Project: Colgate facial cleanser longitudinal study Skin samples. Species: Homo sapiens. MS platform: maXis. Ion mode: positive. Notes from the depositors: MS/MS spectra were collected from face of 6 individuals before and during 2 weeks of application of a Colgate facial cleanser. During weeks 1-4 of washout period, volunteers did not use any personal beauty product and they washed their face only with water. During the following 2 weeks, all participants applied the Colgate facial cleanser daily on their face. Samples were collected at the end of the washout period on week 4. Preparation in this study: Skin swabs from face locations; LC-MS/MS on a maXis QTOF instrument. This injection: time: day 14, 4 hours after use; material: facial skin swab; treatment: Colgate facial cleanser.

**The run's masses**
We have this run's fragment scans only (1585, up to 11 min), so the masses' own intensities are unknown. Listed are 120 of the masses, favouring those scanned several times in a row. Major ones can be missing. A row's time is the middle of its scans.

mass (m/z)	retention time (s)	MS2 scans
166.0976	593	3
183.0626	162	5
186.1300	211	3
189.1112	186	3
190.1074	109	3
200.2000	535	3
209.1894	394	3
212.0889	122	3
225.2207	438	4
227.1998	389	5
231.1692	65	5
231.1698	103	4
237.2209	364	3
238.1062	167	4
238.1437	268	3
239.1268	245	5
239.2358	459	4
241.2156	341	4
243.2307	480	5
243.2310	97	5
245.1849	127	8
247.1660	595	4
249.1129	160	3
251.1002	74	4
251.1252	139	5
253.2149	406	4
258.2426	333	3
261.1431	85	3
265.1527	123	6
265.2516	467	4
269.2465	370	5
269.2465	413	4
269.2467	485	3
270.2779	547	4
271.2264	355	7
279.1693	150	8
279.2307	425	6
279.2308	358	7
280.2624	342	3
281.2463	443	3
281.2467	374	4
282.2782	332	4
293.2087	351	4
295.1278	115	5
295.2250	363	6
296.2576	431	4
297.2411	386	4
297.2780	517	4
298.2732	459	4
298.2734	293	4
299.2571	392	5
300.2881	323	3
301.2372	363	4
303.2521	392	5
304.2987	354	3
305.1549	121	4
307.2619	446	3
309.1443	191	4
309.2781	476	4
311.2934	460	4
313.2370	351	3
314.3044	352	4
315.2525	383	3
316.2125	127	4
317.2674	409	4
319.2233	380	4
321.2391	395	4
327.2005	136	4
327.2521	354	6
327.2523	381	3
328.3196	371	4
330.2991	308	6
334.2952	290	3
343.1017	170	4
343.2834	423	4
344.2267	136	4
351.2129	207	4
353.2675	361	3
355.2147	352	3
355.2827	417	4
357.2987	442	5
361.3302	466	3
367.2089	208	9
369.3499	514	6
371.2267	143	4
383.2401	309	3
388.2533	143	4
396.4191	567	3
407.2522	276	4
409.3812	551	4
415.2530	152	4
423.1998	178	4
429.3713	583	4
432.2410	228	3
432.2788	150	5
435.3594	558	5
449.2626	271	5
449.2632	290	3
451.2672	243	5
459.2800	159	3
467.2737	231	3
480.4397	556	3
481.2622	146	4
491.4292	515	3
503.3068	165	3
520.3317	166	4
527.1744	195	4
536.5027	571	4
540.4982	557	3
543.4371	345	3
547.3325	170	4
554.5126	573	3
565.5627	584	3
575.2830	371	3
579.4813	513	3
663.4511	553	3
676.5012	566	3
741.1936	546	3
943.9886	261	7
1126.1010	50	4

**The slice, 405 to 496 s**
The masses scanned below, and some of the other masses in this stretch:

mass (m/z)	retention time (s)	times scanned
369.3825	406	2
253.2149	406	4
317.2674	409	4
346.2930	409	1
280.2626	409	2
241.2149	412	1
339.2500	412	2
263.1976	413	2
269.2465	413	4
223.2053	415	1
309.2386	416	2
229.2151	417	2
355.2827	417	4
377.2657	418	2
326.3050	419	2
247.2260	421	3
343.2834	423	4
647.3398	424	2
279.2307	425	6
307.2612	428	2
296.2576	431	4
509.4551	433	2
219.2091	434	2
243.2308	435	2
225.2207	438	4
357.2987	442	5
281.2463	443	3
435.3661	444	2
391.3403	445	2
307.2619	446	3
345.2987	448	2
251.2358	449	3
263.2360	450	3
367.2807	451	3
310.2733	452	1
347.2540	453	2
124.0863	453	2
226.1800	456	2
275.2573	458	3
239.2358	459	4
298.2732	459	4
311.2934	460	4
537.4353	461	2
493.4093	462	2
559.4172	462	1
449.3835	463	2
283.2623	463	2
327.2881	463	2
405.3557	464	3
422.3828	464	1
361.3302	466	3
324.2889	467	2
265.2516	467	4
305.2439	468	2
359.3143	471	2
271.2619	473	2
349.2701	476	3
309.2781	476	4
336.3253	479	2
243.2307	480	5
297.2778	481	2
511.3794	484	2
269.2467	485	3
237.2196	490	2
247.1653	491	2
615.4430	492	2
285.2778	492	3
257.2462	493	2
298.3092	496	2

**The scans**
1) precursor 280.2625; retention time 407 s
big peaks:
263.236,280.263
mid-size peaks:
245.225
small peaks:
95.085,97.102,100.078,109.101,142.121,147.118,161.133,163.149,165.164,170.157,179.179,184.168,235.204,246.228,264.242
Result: Composition C18H34NO+; not identified further.
Peak formulas, by exact mass: m/z 95.085 C7H11+ | m/z 97.102 C7H13+ | m/z 109.101 C8H13+ | m/z 163.149 C12H19+ | m/z 165.164 C12H21+ | m/z 179.179 C13H23+ | m/z 184.168 C11H22NO+ (loss of C7H12) | m/z 235.204 C16H27O+ (loss of C2H7N) | m/z 245.225 C18H29+ (loss of H2O + NH3) | m/z 263.236 C18H31O+ (loss of NH3) | m/z 280.263 C18H34NO+ (precursor)

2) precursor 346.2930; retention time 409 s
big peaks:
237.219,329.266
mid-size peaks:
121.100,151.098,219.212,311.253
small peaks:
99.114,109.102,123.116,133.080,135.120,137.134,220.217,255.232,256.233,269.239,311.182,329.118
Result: Tentative composition C19H40NO4+. Another ion of the same compound would help confirm this.
Peak formulas, by exact mass: m/z 121.100 C9H13+ | m/z 123.116 C9H15+ | m/z 237.219 C16H29O+ | m/z 255.232 C16H31O2+ (loss of C3H9NO2) | m/z 329.266 C19H37O4+ (loss of NH3)

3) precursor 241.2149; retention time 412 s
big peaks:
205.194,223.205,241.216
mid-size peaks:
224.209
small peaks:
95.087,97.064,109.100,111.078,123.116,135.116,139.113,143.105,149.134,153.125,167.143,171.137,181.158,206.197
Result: C15H29O2+; most likely C15H28O2 as [M+H]+. No structure assigned.
Peak formulas, by exact mass: m/z 97.064 C6H9O+ | m/z 109.100 C8H13+ | m/z 123.116 C9H15+ | m/z 143.105 C8H15O2+ (loss of C7H14) | m/z 153.125 C10H17O+ (loss of C5H12O) | m/z 167.143 C11H19O+ (loss of C4H10O) | m/z 171.137 C10H19O2+ (loss of C5H10) | m/z 181.158 C12H21O+ (loss of C3H8O) | m/z 205.194 C15H25+ (loss of 2 H2O) | m/z 223.205 C15H27O+ (loss of H2O) | m/z 241.216 C15H29O2+ (precursor)

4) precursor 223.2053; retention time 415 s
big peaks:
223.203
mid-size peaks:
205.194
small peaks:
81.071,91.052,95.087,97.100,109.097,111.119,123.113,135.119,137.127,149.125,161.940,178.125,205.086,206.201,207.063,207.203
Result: Comes out with scan 3, and the two masses fit one molecule, C15H28O2, as [M+H]+ there and [M+H-H2O]+ here. That would make the ion C15H27O+.
Ranked candidates for C15H26O [M+H]+: Guaiol(-), CC1CCC(C(C)(C)O)CC2=C1CCC2C: 43% | palustrol, CC1CCC2(O)C(C)CCC3C(C12)C3(C)C: 5% | 3,3,5,9-tetramethyltricyclo[6.3.0.01,5]undecan-2-ol, CC1CCC23C1CCC2(C)CC(C)(C)C3O: 4% | other: 48%
Peak formulas, by exact mass: m/z 97.100 C7H13+ | m/z 205.194 C15H25+ (loss of H2O) | m/z 223.203 C15H27O+ (precursor)

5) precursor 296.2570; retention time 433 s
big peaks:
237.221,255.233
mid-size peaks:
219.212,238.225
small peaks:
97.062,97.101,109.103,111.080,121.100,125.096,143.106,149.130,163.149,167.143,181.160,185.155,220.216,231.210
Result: Composition C18H34NO2+; not identified further. Another ion of the same compound would help confirm this.
Peak formulas, by exact mass: m/z 97.101 C7H13+ | m/z 111.080 C7H11O+ | m/z 121.100 C9H13+ | m/z 125.096 C8H13O+ | m/z 143.106 C8H15O2+ | m/z 167.143 C11H19O+ | m/z 231.210 C17H27+ | m/z 237.221 C16H29O+ (loss of C2H5NO) | m/z 255.233 C16H31O2+ (loss of C2H3N)

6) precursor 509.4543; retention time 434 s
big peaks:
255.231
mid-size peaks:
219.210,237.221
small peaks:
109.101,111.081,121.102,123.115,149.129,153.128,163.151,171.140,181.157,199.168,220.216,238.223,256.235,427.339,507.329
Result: Composition C32H61O4+; not identified further.
Peak formulas, by exact mass: m/z 111.081 C7H11O+ | m/z 199.168 C12H23O2+ | m/z 219.210 C16H27+ | m/z 237.221 C16H29O+ | m/z 255.231 C16H31O2+

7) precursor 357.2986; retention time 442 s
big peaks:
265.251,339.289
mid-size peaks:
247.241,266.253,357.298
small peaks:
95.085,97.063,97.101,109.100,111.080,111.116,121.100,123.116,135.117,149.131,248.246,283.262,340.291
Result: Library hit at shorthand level: MG 18:1 | C21H40O4 | [M+H]+. Double-bond position and branching are not determined.
Peak formulas, by exact mass: m/z 95.085 C7H11+ | m/z 97.063 C6H9O+ | m/z 97.101 C7H13+ | m/z 109.100 C8H13+ | m/z 111.080 C7H11O+ | m/z 111.116 C8H15+ | m/z 121.100 C9H13+ | m/z 123.116 C9H15+ | m/z 135.117 C10H15+ | m/z 149.131 C11H17+ | m/z 247.241 C18H31+ | m/z 265.251 C18H33O+ (loss of C3H8O3) | m/z 283.262 C18H35O2+ (loss of C3H6O2) | m/z 339.289 C21H39O3+ (loss of H2O) | m/z 357.298 C21H41O4+ (precursor)

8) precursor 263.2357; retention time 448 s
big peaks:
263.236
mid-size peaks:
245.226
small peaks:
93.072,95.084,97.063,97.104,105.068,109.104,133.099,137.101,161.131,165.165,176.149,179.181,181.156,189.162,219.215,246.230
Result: Composition C18H31O+; not identified further.
Peak formulas, by exact mass: m/z 97.063 C6H9O+ | m/z 133.099 C10H13+ | m/z 161.131 C12H17+ | m/z 189.162 C14H21+ (loss of C4H10O) | m/z 245.226 C18H29+ (loss of H2O) | m/z 263.236 C18H31O+ (precursor)

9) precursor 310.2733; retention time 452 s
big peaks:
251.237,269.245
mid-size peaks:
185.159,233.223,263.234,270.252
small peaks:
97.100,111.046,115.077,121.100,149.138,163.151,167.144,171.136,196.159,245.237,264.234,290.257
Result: Composition C19H36NO2+; not identified further.
Peak formulas, by exact mass: m/z 97.100 C7H13+ | m/z 121.100 C9H13+ | m/z 171.136 C10H19O2+ | m/z 251.237 C17H31O+ (loss of C2H5NO) | m/z 263.234 C18H31O+ (loss of CH5NO) | m/z 269.245 C17H33O2+ (loss of C2H3N)

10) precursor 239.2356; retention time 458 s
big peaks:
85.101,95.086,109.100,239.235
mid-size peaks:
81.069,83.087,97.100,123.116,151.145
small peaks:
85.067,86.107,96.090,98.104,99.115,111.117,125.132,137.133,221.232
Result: Composition C16H31O+; not identified further. Likely class: Fatty Acyls.
Peak formulas, by exact mass: m/z 81.069 C6H9+ | m/z 85.101 C6H13+ | m/z 95.086 C7H11+ | m/z 97.100 C7H13+ | m/z 109.100 C8H13+ | m/z 111.117 C8H15+ | m/z 123.116 C9H15+ | m/z 125.132 C9H17+ | m/z 137.133 C10H17+ | m/z 239.235 C16H31O+ (precursor)

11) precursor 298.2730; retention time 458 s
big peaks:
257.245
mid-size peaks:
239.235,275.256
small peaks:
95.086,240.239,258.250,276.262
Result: Composition C18H36NO2+; not identified further.
Peak formulas, by exact mass: m/z 95.086 C7H11+ | m/z 239.235 C16H31O+ (loss of C2H5NO) | m/z 257.245 C16H33O2+ (loss of C2H3N)

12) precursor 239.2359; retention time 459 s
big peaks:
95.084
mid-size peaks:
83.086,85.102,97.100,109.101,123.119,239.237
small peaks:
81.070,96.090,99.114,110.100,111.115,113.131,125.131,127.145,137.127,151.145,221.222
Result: Composition C16H31O+; not identified further.
Peak formulas, by exact mass: m/z 81.070 C6H9+ | m/z 83.086 C6H11+ | m/z 95.084 C7H11+ | m/z 97.100 C7H13+ | m/z 109.101 C8H13+ | m/z 111.115 C8H15+ | m/z 113.131 C8H17+ | m/z 125.131 C9H17+ | m/z 239.237 C16H31O+ (precursor)

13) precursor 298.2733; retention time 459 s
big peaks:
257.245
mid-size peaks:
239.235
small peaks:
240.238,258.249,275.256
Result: Composition C18H36NO2+; not identified further.
Peak formulas, by exact mass: m/z 239.235 C16H31O+ (loss of C2H5NO) | m/z 257.245 C16H33O2+ (loss of C2H3N)

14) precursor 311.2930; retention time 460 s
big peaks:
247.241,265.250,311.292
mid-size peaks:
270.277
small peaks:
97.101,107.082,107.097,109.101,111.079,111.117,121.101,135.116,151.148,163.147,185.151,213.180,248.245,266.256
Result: Composition C20H39O2+; not identified further.
Peak formulas, by exact mass: m/z 97.101 C7H13+ | m/z 109.101 C8H13+ | m/z 111.079 C7H11O+ | m/z 111.117 C8H15+ | m/z 121.101 C9H13+ | m/z 135.116 C10H15+ | m/z 151.148 C11H19+ | m/z 163.147 C12H19+ | m/z 185.151 C11H21O2+ | m/z 247.241 C18H31+ | m/z 265.250 C18H33O+ (loss of C2H6O) | m/z 311.292 C20H39O2+ (precursor)

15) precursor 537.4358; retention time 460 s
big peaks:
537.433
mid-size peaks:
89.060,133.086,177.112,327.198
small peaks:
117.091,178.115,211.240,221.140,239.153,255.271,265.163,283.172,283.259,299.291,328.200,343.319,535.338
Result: C29H61O8+; most likely C29H60O8 as [M+H]+. No structure assigned. Likely class: Organooxygen compounds.
Ranked candidates for C29H60O8 [M+H]+: CCCCCCCCCCCCCCCOCCOCCOCCOCCOCCOCCOCCO: 29% | other: 71%
Peak formulas, by exact mass: m/z 117.091 C6H13O2+ | m/z 211.240 C15H31+ | m/z 265.163 C12H25O6+ | m/z 283.172 C12H27O7+ | m/z 299.291 C19H39O2+ | m/z 327.198 C14H31O8+ | m/z 343.319 C21H43O3+ | m/z 537.433 C29H61O8+ (precursor)

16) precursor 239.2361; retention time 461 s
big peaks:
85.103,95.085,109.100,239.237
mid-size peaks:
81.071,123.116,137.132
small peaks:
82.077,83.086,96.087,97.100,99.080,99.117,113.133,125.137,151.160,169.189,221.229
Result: Composition C16H31O+; not identified further. Likely class: Fatty Acyls.
Peak formulas, by exact mass: m/z 83.086 C6H11+ | m/z 95.085 C7H11+ | m/z 97.100 C7H13+ | m/z 99.080 C6H11O+ | m/z 99.117 C7H15+ | m/z 109.100 C8H13+ | m/z 113.133 C8H17+ | m/z 123.116 C9H15+ | m/z 137.132 C10H17+ | m/z 239.237 C16H31O+ (precursor)

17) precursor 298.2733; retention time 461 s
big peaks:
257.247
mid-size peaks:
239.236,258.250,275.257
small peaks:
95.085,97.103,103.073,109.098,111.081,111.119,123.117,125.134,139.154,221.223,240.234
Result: Composition C18H36NO2+; not identified further.
Peak formulas, by exact mass: m/z 95.085 C7H11+ | m/z 111.081 C7H11O+ | m/z 123.117 C9H15+ | m/z 239.236 C16H31O+ (loss of C2H5NO) | m/z 257.247 C16H33O2+ (loss of C2H3N)

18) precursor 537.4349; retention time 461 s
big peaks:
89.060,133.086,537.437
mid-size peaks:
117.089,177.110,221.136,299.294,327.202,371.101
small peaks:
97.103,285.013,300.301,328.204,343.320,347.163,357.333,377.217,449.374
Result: C29H61O8+; most likely C29H60O8 as [M+H]+. No structure assigned.
Ranked candidates for C29H60O8 [M+H]+: CCCCCCCCCCCCCCCOCCOCCOCCOCCOCCOCCOCCO: 29% | other: 71%
Peak formulas, by exact mass: m/z 117.089 C6H13O2+ | m/z 299.294 C19H39O2+ | m/z 327.202 C14H31O8+ | m/z 343.320 C21H43O3+ | m/z 357.333 C22H45O3+ | m/z 537.437 C29H61O8+ (precursor)

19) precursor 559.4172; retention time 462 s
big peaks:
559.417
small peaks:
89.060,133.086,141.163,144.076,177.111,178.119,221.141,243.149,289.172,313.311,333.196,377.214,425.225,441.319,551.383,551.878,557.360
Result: Appears at about the same time as scan 15, and the two masses fit one molecule, C29H60O8, as [M+H]+ there and [M+Na]+ here. The ion is then C29H60NaO8+.
Peak formulas, by exact mass: m/z 141.163 C10H21+ | m/z 313.311 C20H41O2+ | m/z 377.214 C16H34NaO8+ | m/z 441.319 C23H46NaO6+ | m/z 559.417 C29H60NaO8+ (precursor)

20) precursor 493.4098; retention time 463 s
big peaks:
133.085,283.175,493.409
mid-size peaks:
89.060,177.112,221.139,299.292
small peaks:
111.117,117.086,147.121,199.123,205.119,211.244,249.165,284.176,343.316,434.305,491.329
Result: C27H57O7+; most likely C27H56O7 as [M+H]+. No structure assigned.
Ranked candidates for C27H56O7 [M+H]+: CCCCCCCCCCCCCCCOCCOCCOCCOCCOCCOCCO: 45% | CC(C)CCCC(C)CCCC(C)CCOCCOCCOCCOCCOCCOCCO: 4% | other: 51%
Peak formulas, by exact mass: m/z 111.117 C8H15+ | m/z 283.175 C12H27O7+ | m/z 299.292 C19H39O2+ | m/z 343.316 C21H43O3+ | m/z 493.409 C27H57O7+ (precursor)

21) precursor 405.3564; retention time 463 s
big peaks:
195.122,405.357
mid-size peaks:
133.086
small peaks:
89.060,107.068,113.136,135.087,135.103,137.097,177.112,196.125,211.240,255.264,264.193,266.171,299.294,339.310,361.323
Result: C23H49O5+; most likely C23H48O5 as [M+H]+. No structure assigned.
Peak formulas, by exact mass: m/z 137.097 C9H13O+ | m/z 195.122 C8H19O5+ | m/z 211.240 C15H31+ | m/z 299.294 C19H39O2+ | m/z 405.357 C23H49O5+ (precursor)

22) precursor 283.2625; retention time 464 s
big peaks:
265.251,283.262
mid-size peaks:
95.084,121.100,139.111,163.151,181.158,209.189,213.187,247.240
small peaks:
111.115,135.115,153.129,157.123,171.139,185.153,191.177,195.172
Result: Composition C18H35O2+; not identified further.
Peak formulas, by exact mass: m/z 95.084 C7H11+ | m/z 111.115 C8H15+ | m/z 121.100 C9H13+ | m/z 135.115 C10H15+ | m/z 139.111 C9H15O+ | m/z 181.158 C12H21O+ | m/z 185.153 C11H21O2+ (loss of C7H14) | m/z 195.172 C13H23O+ (loss of C5H12O) | m/z 209.189 C14H25O+ (loss of C4H10O) | m/z 247.240 C18H31+ (loss of 2 H2O) | m/z 265.251 C18H33O+ (loss of H2O) | m/z 283.262 C18H35O2+ (precursor)

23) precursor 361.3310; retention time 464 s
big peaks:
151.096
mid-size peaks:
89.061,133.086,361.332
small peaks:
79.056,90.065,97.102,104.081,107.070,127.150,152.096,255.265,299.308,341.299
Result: Composition C21H45O4+; not identified further.
Peak formulas, by exact mass: m/z 97.102 C7H13+ | m/z 107.070 C4H11O3+ | m/z 151.096 C6H15O4+ | m/z 255.265 C17H35O+ | m/z 361.332 C21H45O4+ (precursor)

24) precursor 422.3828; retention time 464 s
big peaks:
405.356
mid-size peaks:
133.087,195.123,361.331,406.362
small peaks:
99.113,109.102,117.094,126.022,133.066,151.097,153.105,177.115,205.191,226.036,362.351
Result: Elutes with scan 21, and together they fit one molecule, C23H48O5, as [M+H]+ there and [M+NH4]+ here. Tentatively 2-[2-[2-(2-pentadecoxyethoxy)ethoxy]ethoxy]ethanol, CCCCCCCCCCCCCCCOCCOCCOCCOCCO or a related isomer (C23H48O5, [M+NH4]+). Likely class: Organooxygen compounds.
Peak formulas, by exact mass: m/z 109.102 C8H13+ | m/z 151.097 C6H15O4+ | m/z 195.123 C8H19O5+ | m/z 361.331 C21H45O4+ (loss of C2H7NO) | m/z 405.356 C23H49O5+ (loss of NH3)

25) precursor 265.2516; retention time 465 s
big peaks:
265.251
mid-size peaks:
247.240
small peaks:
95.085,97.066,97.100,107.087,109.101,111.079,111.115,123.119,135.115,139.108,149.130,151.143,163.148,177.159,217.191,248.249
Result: Composition C18H33O+; not identified further. Possibly formed in the source.
Peak formulas, by exact mass: m/z 95.085 C7H11+ | m/z 97.100 C7H13+ | m/z 109.101 C8H13+ | m/z 111.079 C7H11O+ | m/z 149.130 C11H17+ | m/z 163.148 C12H19+ | m/z 247.240 C18H31+ (loss of H2O) | m/z 265.251 C18H33O+ (precursor)

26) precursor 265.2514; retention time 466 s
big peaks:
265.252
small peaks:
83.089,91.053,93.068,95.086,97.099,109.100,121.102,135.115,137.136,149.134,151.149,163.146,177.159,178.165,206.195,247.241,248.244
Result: Composition C18H33O+; not identified further. Possibly formed in the source.
Peak formulas, by exact mass: m/z 91.053 C7H7+ | m/z 95.086 C7H11+ | m/z 109.100 C8H13+ | m/z 121.102 C9H13+ | m/z 135.115 C10H15+ | m/z 163.146 C12H19+ | m/z 247.241 C18H31+ (loss of H2O) | m/z 265.252 C18H33O+ (precursor)

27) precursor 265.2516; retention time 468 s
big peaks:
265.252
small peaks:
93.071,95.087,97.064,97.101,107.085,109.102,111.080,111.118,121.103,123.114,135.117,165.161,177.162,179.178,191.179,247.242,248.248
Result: Composition C18H33O+; not identified further.
Peak formulas, by exact mass: m/z 93.071 C7H9+ | m/z 97.064 C6H9O+ | m/z 97.101 C7H13+ | m/z 107.085 C8H11+ | m/z 109.102 C8H13+ | m/z 111.080 C7H11O+ | m/z 135.117 C10H15+ | m/z 177.162 C13H21+ (loss of C5H12O) | m/z 179.178 C13H23+ (loss of C5H10O) | m/z 191.179 C14H23+ (loss of C4H10O) | m/z 247.242 C18H31+ (loss of H2O) | m/z 265.252 C18H33O+ (precursor)

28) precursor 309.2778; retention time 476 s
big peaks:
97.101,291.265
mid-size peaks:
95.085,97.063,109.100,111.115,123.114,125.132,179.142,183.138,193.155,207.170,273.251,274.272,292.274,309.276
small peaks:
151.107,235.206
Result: Composition C20H37O2+; not identified further.
Peak formulas, by exact mass: m/z 95.085 C7H11+ | m/z 97.101 C7H13+ | m/z 109.100 C8H13+ | m/z 111.115 C8H15+ | m/z 125.132 C9H17+ | m/z 179.142 C12H19O+ | m/z 183.138 C11H19O2+ | m/z 235.206 C16H27O+ (loss of C4H10O) | m/z 291.265 C20H35O+ (loss of H2O) | m/z 309.276 C20H37O2+ (precursor)

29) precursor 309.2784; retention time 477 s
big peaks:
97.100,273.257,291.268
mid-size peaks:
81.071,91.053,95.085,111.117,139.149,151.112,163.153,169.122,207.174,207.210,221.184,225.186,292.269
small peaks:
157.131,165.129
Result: Composition C20H37O2+; not identified further.
Peak formulas, by exact mass: m/z 81.071 C6H9+ | m/z 91.053 C7H7+ | m/z 95.085 C7H11+ | m/z 97.100 C7H13+ | m/z 111.117 C8H15+ | m/z 151.112 C10H15O+ | m/z 169.122 C10H17O2+ | m/z 207.174 C14H23O+ | m/z 207.210 C15H27+ | m/z 273.257 C20H33+ (loss of 2 H2O) | m/z 291.268 C20H35O+ (loss of H2O)

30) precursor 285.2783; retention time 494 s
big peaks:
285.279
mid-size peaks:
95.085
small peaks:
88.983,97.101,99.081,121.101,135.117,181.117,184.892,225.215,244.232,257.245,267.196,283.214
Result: Composition C18H37O2+; not identified further.
Ranked candidates for C18H36O2 [M+H]+: octadec-9-ene-1,12-diol, CCCCCCC(O)CC=CCCCCCCCCO: 14% | CC(C)(C)COC(C(O)C1CCCC1(C)C)C(C)(C)C: 4% | other: 82%
Peak formulas, by exact mass: m/z 95.085 C7H11+ | m/z 97.101 C7H13+ | m/z 99.081 C6H11O+ | m/z 121.101 C9H13+ | m/z 135.117 C10H15+ | m/z 257.245 C16H33O2+ (loss of C2H4) | m/z 285.279 C18H37O2+ (precursor)

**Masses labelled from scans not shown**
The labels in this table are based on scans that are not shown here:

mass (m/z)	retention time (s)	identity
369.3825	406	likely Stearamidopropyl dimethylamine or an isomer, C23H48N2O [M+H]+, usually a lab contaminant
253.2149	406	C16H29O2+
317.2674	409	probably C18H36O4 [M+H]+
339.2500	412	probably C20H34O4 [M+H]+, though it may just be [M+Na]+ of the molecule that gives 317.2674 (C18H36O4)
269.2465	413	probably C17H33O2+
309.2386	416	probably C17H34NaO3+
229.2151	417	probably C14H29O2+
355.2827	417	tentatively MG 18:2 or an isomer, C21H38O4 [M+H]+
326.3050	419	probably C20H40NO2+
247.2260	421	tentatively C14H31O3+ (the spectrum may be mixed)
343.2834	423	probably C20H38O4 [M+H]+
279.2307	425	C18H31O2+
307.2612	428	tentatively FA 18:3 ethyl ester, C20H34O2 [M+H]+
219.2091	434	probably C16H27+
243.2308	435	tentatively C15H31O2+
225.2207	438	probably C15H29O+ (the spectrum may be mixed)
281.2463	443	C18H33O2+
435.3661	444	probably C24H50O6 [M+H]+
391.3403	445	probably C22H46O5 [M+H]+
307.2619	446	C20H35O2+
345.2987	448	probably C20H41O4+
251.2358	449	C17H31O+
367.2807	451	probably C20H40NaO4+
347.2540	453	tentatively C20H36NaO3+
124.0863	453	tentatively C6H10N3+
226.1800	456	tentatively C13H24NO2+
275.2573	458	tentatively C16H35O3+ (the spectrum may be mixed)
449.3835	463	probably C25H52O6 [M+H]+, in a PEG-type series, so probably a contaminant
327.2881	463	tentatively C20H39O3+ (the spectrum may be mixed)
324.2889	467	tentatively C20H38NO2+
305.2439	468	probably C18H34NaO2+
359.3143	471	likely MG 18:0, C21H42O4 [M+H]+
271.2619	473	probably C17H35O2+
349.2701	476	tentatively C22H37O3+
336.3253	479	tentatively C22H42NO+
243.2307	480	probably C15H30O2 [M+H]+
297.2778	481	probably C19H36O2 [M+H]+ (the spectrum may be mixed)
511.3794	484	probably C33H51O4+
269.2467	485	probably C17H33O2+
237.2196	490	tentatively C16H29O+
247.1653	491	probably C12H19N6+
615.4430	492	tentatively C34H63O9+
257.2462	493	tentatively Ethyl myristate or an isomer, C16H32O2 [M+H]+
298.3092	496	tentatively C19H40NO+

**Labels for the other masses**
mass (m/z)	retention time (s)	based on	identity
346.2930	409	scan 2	tentatively C19H40NO4+
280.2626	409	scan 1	C18H34NO+
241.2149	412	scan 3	probably C15H28O2 [M+H]+
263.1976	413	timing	probably [M+Na]+ of the molecule that gives 241.2149 (C15H28O2)
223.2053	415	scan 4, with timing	probably [M+H-H2O]+ of the molecule that gives 241.2149 (C15H28O2)
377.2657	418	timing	probably [M+Na]+ of the molecule that gives 355.2827 (tentatively MG 18:2 or an isomer)
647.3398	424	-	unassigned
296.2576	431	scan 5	probably C18H34NO2+
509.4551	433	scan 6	C32H61O4+
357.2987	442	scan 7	putatively MG 18:1, C21H40O4 [M+H]+
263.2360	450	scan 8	C18H31O+
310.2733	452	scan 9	C19H36NO2+
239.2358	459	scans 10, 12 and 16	C16H31O+
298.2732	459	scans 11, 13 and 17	C18H36NO2+
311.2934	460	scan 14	C20H39O2+
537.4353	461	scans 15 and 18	probably C29H60O8 [M+H]+, in a PEG-type series, so probably a contaminant
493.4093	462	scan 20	probably C27H56O7 [M+H]+, in a PEG-type series, so probably a contaminant
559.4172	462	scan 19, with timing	probably [M+Na]+ of the molecule that gives 537.4353 (C29H60O8), in a PEG-type series, so probably a contaminant
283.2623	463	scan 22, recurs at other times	C18H35O2+ (perhaps background, or a peak's tail)
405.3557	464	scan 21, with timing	probably [M+H]+ of the molecule that gives 422.3828 (C23H48O5), usually a lab contaminant
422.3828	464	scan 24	tentatively 2-[2-[2-(2-pentadecoxyethoxy)ethoxy]ethoxy]ethanol or an isomer, C23H48O5 [M+NH4]+, usually a lab contaminant
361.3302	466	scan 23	C21H45O4+, in a PEG-type series, so probably a contaminant
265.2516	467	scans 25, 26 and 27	C18H33O+
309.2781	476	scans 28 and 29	C20H37O2+
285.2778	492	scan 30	C18H37O2+

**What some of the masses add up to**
- At 412 s, 3 masses probably come from one molecule, C15H28O2: 241.2149 [M+H]+, 263.1976 [M+Na]+ and 223.2053 [M+H-H2O]+.
- At 417 s, 2 masses probably come from one molecule, tentatively MG 18:2 or an isomer (C21H38O4): 355.2827 [M+H]+ and 377.2657 [M+Na]+.
- At 461 s, 2 masses probably come from one molecule, C29H60O8, in a PEG-type series, so probably a contaminant: 537.4353 [M+H]+ and 559.4172 [M+Na]+.
- At 464 s, 2 masses probably come from one molecule, tentatively 2-[2-[2-(2-pentadecoxyethoxy)ethoxy]ethoxy]ethanol or an isomer (C23H48O5), usually a lab contaminant: 422.3828 [M+NH4]+ and 405.3557 [M+H]+.